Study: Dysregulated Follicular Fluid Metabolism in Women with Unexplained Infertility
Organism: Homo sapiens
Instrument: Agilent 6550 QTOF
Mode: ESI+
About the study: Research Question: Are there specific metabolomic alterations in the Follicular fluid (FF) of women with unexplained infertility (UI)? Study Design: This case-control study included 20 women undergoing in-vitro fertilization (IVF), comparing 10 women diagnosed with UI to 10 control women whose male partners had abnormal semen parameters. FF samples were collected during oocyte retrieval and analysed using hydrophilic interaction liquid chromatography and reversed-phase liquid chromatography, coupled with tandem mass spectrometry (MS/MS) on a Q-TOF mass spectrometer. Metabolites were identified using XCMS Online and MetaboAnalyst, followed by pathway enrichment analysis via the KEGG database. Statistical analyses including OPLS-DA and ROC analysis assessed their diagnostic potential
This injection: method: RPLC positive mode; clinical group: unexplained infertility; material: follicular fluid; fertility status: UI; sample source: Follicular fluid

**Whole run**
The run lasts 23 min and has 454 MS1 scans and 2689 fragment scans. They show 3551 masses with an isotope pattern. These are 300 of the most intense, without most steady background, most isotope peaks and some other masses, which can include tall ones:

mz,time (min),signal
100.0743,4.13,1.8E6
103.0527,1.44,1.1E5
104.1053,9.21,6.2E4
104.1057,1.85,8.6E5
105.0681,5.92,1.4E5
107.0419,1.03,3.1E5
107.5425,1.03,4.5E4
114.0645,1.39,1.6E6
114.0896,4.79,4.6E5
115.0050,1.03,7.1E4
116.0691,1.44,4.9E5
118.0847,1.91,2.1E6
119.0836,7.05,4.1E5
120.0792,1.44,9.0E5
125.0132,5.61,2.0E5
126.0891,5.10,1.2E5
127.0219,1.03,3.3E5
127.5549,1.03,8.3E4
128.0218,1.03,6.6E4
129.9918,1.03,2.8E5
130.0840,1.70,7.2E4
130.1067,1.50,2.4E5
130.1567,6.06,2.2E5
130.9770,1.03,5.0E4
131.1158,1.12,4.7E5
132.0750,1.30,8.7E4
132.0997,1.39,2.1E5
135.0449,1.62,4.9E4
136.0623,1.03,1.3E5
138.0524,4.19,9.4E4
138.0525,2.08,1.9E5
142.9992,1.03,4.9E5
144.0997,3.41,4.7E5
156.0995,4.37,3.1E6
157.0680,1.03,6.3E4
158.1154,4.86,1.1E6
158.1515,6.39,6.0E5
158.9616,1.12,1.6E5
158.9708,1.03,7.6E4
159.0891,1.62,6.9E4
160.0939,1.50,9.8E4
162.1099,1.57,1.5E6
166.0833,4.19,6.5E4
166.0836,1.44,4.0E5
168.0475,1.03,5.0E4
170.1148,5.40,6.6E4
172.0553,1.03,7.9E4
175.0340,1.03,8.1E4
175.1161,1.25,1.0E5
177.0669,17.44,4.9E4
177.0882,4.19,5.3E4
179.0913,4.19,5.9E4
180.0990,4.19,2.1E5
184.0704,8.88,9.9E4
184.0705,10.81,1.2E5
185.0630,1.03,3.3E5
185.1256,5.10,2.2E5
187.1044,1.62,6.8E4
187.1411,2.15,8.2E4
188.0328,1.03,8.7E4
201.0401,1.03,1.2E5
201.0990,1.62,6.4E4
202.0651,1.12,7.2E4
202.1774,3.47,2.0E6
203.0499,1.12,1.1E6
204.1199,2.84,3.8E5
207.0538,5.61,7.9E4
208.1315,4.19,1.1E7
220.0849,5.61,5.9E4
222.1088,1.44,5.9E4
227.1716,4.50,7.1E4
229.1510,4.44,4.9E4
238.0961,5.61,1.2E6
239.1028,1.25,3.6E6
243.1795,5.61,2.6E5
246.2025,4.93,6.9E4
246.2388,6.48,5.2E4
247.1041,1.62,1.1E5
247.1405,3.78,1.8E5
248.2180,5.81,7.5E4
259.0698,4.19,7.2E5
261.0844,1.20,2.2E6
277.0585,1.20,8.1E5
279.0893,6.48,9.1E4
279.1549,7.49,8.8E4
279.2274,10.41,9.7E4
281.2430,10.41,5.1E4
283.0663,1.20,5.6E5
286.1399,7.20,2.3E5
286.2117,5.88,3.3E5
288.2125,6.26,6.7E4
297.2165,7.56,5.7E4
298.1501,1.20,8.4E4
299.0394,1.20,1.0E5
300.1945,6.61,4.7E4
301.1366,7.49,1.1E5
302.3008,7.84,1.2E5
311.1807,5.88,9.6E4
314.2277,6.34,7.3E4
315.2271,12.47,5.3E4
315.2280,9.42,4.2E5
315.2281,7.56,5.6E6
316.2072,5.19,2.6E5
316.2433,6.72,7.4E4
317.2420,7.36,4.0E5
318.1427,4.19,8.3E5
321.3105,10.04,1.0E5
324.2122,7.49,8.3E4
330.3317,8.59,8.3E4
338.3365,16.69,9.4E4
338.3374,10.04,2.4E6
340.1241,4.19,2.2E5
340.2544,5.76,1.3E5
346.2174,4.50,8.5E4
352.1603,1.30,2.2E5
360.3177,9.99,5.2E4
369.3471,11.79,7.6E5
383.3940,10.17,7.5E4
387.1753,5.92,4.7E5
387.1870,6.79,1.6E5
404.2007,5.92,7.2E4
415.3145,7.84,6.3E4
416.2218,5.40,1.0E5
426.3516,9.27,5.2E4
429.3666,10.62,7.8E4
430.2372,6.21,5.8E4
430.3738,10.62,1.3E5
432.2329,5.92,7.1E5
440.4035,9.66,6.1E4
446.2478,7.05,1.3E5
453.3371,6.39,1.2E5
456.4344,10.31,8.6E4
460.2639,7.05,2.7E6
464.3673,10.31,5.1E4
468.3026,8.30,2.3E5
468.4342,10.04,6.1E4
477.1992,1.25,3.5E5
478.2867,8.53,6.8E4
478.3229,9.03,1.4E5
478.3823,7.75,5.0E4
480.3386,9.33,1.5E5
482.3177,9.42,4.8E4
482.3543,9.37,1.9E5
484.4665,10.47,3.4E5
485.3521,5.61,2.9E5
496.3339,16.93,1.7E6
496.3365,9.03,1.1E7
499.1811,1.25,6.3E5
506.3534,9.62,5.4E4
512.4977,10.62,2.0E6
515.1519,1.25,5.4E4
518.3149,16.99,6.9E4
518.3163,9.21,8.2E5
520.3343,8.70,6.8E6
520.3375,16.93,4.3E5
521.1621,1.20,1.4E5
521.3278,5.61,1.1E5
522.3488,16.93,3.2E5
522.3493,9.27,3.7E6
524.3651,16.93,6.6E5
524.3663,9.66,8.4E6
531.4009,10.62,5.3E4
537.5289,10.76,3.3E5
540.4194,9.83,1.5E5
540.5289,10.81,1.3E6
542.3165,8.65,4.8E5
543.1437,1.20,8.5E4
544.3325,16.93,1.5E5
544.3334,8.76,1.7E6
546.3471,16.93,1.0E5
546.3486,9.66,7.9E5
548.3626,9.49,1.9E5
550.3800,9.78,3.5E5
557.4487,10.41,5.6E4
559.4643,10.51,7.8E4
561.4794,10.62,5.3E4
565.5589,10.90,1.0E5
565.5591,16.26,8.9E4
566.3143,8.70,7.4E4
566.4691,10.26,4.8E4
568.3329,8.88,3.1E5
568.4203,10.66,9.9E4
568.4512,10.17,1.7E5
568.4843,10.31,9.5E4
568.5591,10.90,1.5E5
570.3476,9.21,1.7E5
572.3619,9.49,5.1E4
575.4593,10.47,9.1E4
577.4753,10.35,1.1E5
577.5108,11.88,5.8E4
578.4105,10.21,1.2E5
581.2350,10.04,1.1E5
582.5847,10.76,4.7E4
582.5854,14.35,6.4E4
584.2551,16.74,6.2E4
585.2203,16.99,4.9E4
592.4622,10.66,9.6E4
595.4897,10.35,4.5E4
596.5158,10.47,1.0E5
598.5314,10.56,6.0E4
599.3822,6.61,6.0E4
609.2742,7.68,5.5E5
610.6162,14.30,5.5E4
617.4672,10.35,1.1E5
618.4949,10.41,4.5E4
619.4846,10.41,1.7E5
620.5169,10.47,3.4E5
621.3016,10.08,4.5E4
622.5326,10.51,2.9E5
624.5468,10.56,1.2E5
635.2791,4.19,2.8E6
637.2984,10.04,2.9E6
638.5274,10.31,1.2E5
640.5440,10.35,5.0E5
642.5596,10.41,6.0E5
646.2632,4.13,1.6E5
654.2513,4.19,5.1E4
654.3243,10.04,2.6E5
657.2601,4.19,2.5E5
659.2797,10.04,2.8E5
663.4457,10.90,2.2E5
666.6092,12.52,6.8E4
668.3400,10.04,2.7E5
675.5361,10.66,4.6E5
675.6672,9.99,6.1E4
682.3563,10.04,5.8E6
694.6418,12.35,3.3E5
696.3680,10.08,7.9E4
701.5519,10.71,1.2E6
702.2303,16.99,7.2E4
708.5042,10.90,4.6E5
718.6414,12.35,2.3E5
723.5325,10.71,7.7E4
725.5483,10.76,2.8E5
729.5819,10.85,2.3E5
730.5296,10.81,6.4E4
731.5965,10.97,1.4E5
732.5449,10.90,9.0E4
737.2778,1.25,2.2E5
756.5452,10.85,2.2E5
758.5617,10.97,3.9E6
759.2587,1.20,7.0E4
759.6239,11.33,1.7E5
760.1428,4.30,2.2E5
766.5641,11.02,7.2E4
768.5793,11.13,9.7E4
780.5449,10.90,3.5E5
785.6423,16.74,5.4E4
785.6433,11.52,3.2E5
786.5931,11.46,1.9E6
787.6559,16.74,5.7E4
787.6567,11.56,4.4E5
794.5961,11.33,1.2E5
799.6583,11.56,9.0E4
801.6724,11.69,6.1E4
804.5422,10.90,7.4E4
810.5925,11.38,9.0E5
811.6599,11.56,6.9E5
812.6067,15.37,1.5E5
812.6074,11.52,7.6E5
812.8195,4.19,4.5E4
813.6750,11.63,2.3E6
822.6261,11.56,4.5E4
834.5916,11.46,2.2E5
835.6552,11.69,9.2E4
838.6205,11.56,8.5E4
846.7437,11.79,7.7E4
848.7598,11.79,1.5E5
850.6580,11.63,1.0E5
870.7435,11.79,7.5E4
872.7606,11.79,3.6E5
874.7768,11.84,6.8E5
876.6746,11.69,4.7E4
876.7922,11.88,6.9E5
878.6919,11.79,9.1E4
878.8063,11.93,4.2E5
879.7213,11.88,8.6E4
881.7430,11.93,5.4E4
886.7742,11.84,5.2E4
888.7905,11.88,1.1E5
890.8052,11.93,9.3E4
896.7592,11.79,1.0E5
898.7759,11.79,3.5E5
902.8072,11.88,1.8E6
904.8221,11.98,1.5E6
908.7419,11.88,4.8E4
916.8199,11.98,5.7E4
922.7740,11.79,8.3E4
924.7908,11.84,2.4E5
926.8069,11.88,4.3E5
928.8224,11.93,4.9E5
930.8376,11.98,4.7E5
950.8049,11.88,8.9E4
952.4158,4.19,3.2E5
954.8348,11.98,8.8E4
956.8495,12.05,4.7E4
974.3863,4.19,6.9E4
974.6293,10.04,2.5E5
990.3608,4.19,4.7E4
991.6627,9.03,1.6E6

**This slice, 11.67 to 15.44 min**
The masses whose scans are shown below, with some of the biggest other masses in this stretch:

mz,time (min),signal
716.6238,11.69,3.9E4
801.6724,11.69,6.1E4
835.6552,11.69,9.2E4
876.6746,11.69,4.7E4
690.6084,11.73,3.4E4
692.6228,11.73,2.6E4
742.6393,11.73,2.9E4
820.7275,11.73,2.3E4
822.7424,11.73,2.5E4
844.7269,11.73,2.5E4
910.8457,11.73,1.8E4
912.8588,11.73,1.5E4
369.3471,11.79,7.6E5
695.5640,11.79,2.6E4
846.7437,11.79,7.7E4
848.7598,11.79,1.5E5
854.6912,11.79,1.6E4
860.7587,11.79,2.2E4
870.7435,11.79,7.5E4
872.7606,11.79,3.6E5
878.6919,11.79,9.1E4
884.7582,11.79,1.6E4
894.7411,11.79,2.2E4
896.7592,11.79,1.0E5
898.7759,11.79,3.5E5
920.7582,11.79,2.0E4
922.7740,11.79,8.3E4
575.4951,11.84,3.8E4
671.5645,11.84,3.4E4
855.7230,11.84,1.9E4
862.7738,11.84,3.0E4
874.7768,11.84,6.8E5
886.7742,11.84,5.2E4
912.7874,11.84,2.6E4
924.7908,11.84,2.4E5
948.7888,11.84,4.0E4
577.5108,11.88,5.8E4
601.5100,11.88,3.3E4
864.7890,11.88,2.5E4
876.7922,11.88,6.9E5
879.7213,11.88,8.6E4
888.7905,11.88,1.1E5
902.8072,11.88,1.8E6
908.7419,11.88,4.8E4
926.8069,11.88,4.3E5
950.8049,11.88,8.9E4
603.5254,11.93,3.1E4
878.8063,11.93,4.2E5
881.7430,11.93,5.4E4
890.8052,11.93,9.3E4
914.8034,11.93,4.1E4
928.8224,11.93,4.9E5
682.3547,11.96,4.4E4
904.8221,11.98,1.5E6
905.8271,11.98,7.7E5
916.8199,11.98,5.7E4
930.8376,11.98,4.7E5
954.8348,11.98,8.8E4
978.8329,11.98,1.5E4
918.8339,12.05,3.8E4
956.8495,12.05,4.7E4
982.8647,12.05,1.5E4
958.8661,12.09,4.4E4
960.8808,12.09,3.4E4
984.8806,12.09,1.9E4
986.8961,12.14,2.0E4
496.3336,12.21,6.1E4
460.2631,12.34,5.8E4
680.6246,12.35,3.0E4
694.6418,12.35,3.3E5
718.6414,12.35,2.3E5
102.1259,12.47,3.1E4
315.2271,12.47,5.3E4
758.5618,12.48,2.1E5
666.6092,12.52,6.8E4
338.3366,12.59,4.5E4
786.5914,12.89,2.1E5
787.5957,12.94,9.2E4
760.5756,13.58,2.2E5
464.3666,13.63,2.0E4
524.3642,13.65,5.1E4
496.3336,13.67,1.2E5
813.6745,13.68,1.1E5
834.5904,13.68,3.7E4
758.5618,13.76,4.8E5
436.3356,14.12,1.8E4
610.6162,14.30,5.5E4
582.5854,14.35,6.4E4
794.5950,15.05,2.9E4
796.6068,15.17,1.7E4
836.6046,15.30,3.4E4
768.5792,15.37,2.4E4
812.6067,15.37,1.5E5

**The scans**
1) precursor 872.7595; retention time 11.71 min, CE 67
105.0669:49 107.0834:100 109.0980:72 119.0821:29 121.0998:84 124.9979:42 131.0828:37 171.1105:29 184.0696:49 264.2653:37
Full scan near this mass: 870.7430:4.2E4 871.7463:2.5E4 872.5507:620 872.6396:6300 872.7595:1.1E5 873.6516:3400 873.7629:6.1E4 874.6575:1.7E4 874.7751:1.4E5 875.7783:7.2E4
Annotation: Low-mass fragments fit 121.0998 C9H13+.

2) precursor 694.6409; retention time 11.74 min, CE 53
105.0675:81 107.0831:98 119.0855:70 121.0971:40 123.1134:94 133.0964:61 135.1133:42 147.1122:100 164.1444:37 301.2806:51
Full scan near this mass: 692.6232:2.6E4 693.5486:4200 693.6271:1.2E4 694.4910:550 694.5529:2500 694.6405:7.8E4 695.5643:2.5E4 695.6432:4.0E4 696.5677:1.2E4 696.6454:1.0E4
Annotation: Best ion formula, uncertain: C47H84NO2+. This scan alone may not settle the call. Much of the strong signal is not assigned to this ion.

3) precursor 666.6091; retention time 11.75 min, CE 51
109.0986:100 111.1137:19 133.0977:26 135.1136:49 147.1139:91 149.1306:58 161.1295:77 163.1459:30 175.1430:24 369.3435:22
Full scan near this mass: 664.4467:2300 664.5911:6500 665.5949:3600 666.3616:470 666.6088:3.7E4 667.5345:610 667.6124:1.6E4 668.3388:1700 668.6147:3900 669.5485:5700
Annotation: Low-mass fragments fit 163.1459 C12H19+, 149.1306 C11H17+.

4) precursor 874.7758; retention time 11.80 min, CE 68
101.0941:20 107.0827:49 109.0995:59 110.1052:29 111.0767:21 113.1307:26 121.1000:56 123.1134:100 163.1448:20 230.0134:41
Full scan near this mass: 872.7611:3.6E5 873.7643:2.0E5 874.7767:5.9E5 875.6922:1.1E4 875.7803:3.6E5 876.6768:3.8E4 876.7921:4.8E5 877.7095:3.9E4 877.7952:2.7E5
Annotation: Best ion formula, uncertain: C55H104NO6+. Much of the strong signal is not assigned to this ion.

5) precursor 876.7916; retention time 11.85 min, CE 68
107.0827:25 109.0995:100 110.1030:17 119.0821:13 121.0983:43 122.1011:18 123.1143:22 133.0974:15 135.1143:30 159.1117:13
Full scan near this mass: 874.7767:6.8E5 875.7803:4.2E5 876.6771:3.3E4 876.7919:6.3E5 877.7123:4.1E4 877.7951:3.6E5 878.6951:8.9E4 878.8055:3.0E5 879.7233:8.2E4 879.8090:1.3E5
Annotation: Low-mass fragments fit 109.0995 C8H13+.

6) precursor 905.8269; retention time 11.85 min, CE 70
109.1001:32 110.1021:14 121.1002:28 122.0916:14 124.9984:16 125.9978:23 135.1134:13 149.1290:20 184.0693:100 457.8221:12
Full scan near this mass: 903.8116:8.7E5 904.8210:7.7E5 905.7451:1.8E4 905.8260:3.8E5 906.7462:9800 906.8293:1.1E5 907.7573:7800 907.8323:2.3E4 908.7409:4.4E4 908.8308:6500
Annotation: Low-mass fragments fit 121.1002 C9H13+, 109.1001 C8H13+.

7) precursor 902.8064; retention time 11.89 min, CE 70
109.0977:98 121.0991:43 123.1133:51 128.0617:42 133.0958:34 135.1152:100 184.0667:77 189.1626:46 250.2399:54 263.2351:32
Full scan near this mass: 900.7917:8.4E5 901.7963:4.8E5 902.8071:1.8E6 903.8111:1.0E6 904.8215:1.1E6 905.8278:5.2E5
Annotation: Ion formula C57H108NO6+; adduct and structure open. This scan alone may not settle the call. Much of the strong signal is not assigned to this ion.

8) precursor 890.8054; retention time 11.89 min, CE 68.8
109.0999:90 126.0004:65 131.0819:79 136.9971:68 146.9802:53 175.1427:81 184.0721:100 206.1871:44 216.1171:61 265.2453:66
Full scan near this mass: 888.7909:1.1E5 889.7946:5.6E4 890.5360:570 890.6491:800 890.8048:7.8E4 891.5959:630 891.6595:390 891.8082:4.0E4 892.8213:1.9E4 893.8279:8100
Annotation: Low-mass fragments fit 109.0999 C8H13+.

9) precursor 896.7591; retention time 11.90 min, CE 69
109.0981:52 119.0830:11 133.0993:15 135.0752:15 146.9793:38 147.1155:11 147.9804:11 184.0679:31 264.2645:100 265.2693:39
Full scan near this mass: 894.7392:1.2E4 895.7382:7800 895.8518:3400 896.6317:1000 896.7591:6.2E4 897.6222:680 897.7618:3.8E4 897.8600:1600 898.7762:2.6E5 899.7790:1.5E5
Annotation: Best ion formula, uncertain: C57H102NO6+. This scan alone may not settle the call. Much of the strong signal is not assigned to this ion.

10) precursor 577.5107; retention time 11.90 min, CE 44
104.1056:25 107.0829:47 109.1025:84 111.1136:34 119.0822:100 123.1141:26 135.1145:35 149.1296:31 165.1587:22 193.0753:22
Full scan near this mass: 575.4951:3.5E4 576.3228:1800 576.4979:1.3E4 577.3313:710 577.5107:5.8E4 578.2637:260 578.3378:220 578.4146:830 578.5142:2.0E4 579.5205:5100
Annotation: Low-mass fragments fit 104.1056 C5H14NO+. Possible markers: 104.1056 (choline).

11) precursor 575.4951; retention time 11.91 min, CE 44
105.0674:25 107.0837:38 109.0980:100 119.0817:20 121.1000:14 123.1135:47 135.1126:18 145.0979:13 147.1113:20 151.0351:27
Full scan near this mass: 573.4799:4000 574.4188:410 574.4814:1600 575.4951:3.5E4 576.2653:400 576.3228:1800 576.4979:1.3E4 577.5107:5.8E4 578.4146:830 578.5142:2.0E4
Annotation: Low-mass fragments fit 147.1113 C6H15N2O2+, 121.1000 C9H13+, 107.0837 C8H11+.

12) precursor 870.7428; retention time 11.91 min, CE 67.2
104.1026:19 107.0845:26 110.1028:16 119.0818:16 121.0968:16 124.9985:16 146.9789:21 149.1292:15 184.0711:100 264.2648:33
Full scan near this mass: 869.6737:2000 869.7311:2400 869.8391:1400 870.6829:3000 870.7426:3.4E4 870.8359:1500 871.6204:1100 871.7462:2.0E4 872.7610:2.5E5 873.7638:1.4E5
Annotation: Low-mass fragments fit 107.0845 C8H11+.

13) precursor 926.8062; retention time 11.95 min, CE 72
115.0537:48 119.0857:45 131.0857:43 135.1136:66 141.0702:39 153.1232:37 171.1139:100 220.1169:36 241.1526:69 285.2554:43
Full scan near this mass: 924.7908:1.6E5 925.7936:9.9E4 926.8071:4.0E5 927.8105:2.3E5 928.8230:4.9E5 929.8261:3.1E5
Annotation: Ion formula C59H108NO6+; adduct and structure open. This scan alone may not settle the call. Much of the strong signal is not assigned to this ion.

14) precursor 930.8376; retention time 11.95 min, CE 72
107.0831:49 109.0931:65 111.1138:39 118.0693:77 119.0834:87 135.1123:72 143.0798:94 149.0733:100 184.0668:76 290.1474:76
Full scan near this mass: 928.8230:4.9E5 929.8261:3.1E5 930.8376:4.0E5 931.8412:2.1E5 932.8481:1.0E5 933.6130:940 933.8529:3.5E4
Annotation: Best ion formula, uncertain: C59H112NO6+. Much of the strong signal is not assigned to this ion.

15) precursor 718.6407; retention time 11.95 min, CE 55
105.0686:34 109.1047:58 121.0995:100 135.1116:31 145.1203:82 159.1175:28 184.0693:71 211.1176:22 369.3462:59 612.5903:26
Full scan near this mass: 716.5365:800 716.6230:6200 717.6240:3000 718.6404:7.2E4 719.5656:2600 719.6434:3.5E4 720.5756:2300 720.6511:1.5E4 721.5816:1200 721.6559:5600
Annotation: CE 22:4, C49H80O2, [M+NH4]+; cholesteryl ester by its class-specific fragments. Double-bond position and branching are not determined.
Annotated peaks:
  105.0686 = C8H9+
  121.0995 = C9H13+
  145.1203 = C8H17O2+

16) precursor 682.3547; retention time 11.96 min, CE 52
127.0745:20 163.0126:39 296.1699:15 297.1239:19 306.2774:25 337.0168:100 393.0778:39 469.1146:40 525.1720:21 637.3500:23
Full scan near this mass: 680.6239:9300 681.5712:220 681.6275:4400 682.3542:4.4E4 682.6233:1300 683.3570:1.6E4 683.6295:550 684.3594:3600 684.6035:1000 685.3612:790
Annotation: Low-mass fragments fit 127.0745 C7H11O2+.

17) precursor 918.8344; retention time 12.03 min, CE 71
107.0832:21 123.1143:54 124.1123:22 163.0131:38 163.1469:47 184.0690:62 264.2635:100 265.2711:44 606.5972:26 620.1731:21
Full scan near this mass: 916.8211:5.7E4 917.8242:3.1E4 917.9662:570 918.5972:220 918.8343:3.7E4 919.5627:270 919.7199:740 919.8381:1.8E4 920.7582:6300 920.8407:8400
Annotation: Low-mass fragments fit 163.1469 C12H19+.

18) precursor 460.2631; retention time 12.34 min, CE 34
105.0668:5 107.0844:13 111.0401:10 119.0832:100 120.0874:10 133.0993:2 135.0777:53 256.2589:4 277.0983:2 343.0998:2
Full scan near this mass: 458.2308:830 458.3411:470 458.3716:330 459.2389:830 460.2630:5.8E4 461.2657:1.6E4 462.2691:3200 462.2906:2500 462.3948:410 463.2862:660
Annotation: Ion formula C26H38NO6+; adduct and structure open. This scan alone may not settle the call. Much of the strong signal is not assigned to this ion.

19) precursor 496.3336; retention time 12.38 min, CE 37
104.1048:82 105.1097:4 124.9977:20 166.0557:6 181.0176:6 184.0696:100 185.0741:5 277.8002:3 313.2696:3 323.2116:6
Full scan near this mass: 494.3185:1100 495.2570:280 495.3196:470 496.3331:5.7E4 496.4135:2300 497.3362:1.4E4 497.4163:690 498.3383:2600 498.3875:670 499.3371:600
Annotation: Ion formula C24H51NO7P+; adduct and structure open. This scan alone may not settle the call. Much of the strong signal is not assigned to this ion.

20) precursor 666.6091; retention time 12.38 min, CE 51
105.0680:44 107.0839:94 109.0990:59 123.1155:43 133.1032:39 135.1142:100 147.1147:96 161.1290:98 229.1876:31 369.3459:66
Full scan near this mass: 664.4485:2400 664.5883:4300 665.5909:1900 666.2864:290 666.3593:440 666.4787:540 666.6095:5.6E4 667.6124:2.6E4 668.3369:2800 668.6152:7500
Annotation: Ion formula C45H80NO2+; adduct and structure open. This scan alone may not settle the call. Much of the strong signal is not assigned to this ion.

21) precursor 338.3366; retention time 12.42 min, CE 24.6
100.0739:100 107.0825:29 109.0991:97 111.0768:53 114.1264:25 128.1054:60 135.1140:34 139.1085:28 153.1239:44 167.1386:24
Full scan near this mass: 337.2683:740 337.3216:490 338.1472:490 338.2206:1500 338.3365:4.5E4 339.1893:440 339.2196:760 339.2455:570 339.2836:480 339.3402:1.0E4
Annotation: Low-mass fragments fit 114.1264 C7H16N+.

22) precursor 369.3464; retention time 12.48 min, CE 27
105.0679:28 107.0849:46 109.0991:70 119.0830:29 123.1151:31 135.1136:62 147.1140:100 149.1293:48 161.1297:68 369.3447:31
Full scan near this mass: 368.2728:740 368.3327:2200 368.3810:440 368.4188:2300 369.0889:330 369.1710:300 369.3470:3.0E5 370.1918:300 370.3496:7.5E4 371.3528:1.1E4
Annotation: Ion formula C27H45+; adduct and structure open. This scan alone may not settle the call. Much of the strong signal is not assigned to this ion.

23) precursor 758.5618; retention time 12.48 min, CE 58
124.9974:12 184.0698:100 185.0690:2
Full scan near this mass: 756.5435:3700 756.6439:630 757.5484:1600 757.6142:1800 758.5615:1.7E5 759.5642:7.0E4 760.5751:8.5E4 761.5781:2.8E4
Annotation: Ion formula C42H81NO8P+; adduct and structure open. This scan alone may not settle the call.

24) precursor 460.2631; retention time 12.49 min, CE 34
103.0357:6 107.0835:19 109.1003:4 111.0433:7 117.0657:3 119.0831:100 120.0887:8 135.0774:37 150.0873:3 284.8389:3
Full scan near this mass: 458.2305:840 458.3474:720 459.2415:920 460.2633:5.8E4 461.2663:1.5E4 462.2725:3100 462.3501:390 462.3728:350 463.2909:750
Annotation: Best ion formula, uncertain: C26H38NO6+. This scan alone may not settle the call. Much of the strong signal is not assigned to this ion.

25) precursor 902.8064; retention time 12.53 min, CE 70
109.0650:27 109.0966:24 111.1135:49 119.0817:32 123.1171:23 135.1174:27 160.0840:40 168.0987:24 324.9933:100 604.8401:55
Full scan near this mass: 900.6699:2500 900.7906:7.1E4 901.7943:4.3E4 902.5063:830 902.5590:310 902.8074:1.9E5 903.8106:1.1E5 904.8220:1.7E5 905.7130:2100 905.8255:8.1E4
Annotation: Ion formula C57H108NO6+; adduct and structure open. This scan alone may not settle the call. Much of the strong signal is not assigned to this ion.

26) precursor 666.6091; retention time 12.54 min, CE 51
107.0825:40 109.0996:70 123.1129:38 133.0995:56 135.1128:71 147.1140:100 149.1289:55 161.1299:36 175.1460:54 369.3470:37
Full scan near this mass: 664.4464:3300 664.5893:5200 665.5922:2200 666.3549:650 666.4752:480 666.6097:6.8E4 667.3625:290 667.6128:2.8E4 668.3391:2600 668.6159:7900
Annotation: Ion formula C45H80NO2+; adduct and structure open. This scan alone may not settle the call. Much of the strong signal is not assigned to this ion.

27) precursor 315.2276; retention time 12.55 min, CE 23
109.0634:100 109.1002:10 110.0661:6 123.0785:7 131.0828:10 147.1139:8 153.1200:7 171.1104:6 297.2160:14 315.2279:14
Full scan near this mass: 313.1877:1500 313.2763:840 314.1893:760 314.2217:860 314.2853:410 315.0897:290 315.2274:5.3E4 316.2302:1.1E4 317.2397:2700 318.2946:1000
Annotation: Tentatively progesterone, CC(=O)C1CCC2C3CCC4=CC(=O)CCC4(C)C3CCC12C or a related isomer (C21H30O2, [M+H]+). (p = 0.67). Likely class: Steroids and steroid derivatives. This scan alone may not settle the call.
Annotated peaks:
  109.0634 = C7H9O+
  109.1002 = C8H13+
  123.0785 = C8H11O+
  315.2279 = precursor
Ranked candidates for C21H30O2 [M+H]+:
  progesterone, CC(=O)C1CCC2C3CCC4=CC(=O)CCC4(C)C3CCC12C (0.47)
  CC(=O)C1CCC2C1CCC1(C)C2CCC2=CC(=O)CCC21C (0.14)
  C=C1CCC(O)CC1=CC=C1CCCC2(C)C(C(C)=O)CCC12 (0.09)
  CC(C)C12CCC3C(CCC4=CC(=O)CCC43C)C1CCC2=O (0.05)
  CC(=O)C1CCC2C3CCC4=CCC(=O)CC4(C)C3CCC12C (0.03)
  none of these (0.22)

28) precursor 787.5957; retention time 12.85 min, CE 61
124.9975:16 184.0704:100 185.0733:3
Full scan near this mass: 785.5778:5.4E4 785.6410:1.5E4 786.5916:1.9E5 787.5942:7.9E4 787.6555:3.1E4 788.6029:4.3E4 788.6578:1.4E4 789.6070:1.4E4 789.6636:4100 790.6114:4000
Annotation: Best ion formula, uncertain: C44H85NO8P+. The selected precursor is its M+1 isotope peak.

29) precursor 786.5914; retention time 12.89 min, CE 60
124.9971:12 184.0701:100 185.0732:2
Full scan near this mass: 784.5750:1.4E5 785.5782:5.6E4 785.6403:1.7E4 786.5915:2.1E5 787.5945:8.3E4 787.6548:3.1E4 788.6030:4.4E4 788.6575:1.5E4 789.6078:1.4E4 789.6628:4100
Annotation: Ion formula C44H85NO8P+; adduct and structure open. This scan alone may not settle the call.

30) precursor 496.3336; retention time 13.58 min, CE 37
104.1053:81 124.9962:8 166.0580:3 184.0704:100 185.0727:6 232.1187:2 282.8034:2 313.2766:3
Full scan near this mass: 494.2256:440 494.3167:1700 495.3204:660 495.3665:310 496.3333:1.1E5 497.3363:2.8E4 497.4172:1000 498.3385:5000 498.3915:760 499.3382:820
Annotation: LPC 16:0, C24H50NO7P, [M+H]+; lysophosphatidylcholine by its class-specific fragments.
Annotated peaks:
  104.1053 = C5H14NO+

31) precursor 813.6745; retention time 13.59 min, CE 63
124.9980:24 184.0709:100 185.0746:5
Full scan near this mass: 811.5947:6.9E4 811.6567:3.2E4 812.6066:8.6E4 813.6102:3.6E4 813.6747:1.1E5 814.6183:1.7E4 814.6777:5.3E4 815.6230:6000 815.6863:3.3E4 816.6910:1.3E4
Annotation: Fragments are those of a sphingomyelin. Mass fits SM 42:2;O2, C47H93N2O6P, as [M+H]+.
Annotated peaks:
  184.0709 = C5H15NO4P+

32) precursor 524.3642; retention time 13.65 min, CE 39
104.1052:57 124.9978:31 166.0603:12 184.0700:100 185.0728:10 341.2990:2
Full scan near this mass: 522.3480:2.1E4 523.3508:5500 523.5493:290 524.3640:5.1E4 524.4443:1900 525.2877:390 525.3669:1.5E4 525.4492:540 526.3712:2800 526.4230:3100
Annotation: Ion formula C26H55NO7P+; adduct and structure open. (p = 1.00). Likely class: Glycerophospholipids.
Annotated peaks:
  104.1052 = C5H14NO+
  124.9978 = C2H6O4P+
  166.0603 = C9H10O3+•

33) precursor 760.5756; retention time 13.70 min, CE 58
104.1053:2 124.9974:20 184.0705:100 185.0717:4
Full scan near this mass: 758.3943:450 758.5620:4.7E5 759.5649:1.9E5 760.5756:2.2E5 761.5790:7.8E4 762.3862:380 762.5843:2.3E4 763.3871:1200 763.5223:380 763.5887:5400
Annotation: Level 3: PC 34:1 | C42H82NO8P | [M+H]+.

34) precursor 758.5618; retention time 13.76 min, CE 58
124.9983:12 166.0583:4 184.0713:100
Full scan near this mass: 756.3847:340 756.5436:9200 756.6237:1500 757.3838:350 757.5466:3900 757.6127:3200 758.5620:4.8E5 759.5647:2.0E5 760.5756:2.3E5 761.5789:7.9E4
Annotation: Lipid: PC 34:2 (C42H80NO8P, [M+H]+).
Annotated peaks:
  124.9983 = C2H6O4P+
  184.0713 = C5H15NO4P+

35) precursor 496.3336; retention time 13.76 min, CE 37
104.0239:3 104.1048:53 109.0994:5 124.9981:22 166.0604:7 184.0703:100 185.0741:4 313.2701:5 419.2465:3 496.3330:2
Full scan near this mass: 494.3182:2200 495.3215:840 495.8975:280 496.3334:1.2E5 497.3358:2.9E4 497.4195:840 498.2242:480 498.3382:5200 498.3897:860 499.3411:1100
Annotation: Fragments are those of a lysophosphatidylcholine. Mass fits LPC 16:0, C24H50NO7P, as [M+H]+.
Annotated peaks:
  109.0994 = C8H13+
  124.9981 = C2H6O4P+
  313.2701 = C19H37O3+
  496.3330 = precursor

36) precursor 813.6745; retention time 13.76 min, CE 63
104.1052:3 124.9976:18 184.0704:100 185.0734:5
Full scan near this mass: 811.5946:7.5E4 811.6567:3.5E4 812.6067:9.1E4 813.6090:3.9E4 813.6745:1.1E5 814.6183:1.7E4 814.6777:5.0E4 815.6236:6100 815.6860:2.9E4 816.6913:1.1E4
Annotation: Fragments are those of a sphingomyelin. Mass fits SM 42:2;O2, C47H93N2O6P, as [M+H]+.
Annotated peaks:
  124.9976 = C4HN2O3+

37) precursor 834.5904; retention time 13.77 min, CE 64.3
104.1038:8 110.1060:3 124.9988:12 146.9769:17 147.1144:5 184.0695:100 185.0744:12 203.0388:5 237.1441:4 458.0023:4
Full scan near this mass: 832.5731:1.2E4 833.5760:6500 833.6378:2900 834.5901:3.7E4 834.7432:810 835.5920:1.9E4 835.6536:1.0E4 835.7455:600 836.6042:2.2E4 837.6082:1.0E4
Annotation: Ion formula C46H86NNaO8P+; adduct and structure open. (p = 0.93). Likely class: Glycerophospholipids. This ion alone may not settle the call.
Annotated peaks:
  237.1441 = C12H22NaO3+

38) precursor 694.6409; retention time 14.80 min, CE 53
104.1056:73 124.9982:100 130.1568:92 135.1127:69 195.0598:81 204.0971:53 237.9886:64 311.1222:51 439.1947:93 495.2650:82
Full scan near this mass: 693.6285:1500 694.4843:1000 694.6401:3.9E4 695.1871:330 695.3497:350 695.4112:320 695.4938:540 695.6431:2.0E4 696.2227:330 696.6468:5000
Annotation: Best ion formula, uncertain: C47H84NO2+. This scan alone may not settle the call. Much of the strong signal is not assigned to this ion.

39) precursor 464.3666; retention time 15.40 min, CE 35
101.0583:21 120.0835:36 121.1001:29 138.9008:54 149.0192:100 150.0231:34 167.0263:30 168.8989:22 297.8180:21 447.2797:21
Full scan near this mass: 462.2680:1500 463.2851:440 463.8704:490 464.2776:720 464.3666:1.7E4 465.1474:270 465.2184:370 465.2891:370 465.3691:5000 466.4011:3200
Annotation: Low-mass fragments fit 121.1001 C9H13+.

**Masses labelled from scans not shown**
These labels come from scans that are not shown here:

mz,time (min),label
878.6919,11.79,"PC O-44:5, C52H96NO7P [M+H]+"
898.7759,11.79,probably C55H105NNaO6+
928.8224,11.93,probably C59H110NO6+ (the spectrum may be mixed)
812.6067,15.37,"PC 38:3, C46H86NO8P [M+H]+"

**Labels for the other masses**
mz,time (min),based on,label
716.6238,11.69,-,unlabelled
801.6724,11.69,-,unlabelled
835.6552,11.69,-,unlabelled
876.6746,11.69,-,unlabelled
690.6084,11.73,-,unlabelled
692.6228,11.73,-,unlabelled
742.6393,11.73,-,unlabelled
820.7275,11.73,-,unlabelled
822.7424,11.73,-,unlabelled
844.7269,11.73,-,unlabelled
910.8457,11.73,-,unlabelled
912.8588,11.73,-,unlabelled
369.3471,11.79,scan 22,probably C27H45+ (the spectrum may be mixed)
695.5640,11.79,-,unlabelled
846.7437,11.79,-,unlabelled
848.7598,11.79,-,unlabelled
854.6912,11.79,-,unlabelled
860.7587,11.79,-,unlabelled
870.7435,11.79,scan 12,unlabelled
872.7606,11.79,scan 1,unlabelled
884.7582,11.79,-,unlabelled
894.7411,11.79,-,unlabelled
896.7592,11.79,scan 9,tentatively C57H102NO6+ (the spectrum may be mixed)
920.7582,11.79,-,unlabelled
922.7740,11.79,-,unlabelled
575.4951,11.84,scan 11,unlabelled
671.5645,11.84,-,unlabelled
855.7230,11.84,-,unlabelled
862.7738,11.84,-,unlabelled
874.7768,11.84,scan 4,tentatively C55H104NO6+ (the spectrum may be mixed)
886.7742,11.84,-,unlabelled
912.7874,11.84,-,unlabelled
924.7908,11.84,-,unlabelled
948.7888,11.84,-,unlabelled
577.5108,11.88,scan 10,unlabelled
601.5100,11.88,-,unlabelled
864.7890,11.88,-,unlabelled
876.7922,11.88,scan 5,unlabelled
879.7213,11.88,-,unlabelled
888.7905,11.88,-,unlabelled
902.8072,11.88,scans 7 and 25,probably C57H108NO6+ (the spectrum may be mixed)
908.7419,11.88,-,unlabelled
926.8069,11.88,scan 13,probably C59H108NO6+ (the spectrum may be mixed)
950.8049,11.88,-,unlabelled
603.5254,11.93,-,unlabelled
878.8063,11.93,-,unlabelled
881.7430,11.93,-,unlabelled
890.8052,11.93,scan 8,unlabelled
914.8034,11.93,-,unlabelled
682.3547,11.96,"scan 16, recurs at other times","unlabelled (perhaps background, or a peak's tail)"
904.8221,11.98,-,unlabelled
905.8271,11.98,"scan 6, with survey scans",probably an isotope peak of 904.8221
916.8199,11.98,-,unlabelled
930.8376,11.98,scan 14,tentatively C59H112NO6+ (the spectrum may be mixed)
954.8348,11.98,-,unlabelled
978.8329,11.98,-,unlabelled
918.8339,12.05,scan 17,unlabelled
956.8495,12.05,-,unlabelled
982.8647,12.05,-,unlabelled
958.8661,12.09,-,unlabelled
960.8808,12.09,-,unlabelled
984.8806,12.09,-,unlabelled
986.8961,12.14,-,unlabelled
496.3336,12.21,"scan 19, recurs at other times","probably C24H51NO7P+ (the spectrum may be mixed) (perhaps background, or a peak's tail)"
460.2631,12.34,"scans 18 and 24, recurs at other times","probably C26H38NO6+ (the spectrum may be mixed) (perhaps background, or a peak's tail)"
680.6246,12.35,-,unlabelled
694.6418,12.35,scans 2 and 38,tentatively C47H84NO2+ (the spectrum may be mixed)
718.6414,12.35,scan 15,"CE 22:4, C49H80O2 [M+NH4]+"
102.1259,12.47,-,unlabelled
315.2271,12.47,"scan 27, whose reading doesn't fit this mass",unlabelled
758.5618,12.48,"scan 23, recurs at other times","probably C42H81NO8P+ (perhaps background, or a peak's tail)"
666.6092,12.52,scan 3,unlabelled
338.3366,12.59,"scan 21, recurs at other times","unlabelled (perhaps background, or a peak's tail)"
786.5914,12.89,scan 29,probably C44H85NO8P+
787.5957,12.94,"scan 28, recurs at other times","perhaps an isotope peak of C44H85NO8P+ (perhaps background, or a peak's tail)"
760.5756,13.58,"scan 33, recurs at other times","PC 34:1, C42H82NO8P [M+H]+ (perhaps background, or a peak's tail)"
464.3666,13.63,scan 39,unlabelled
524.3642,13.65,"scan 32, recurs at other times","C26H55NO7P+ (perhaps background, or a peak's tail)"
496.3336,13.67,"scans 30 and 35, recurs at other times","LPC 16:0, C24H50NO7P [M+H]+ (perhaps background, or a peak's tail)"
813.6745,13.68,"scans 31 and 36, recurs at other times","SM 42:2;O2, C47H93N2O6P [M+H]+ (perhaps background, or a peak's tail)"
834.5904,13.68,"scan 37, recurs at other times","probably C46H86NNaO8P+ (perhaps background, or a peak's tail)"
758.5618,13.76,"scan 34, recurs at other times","PC 34:2, C42H80NO8P [M+H]+ (perhaps background, or a peak's tail)"
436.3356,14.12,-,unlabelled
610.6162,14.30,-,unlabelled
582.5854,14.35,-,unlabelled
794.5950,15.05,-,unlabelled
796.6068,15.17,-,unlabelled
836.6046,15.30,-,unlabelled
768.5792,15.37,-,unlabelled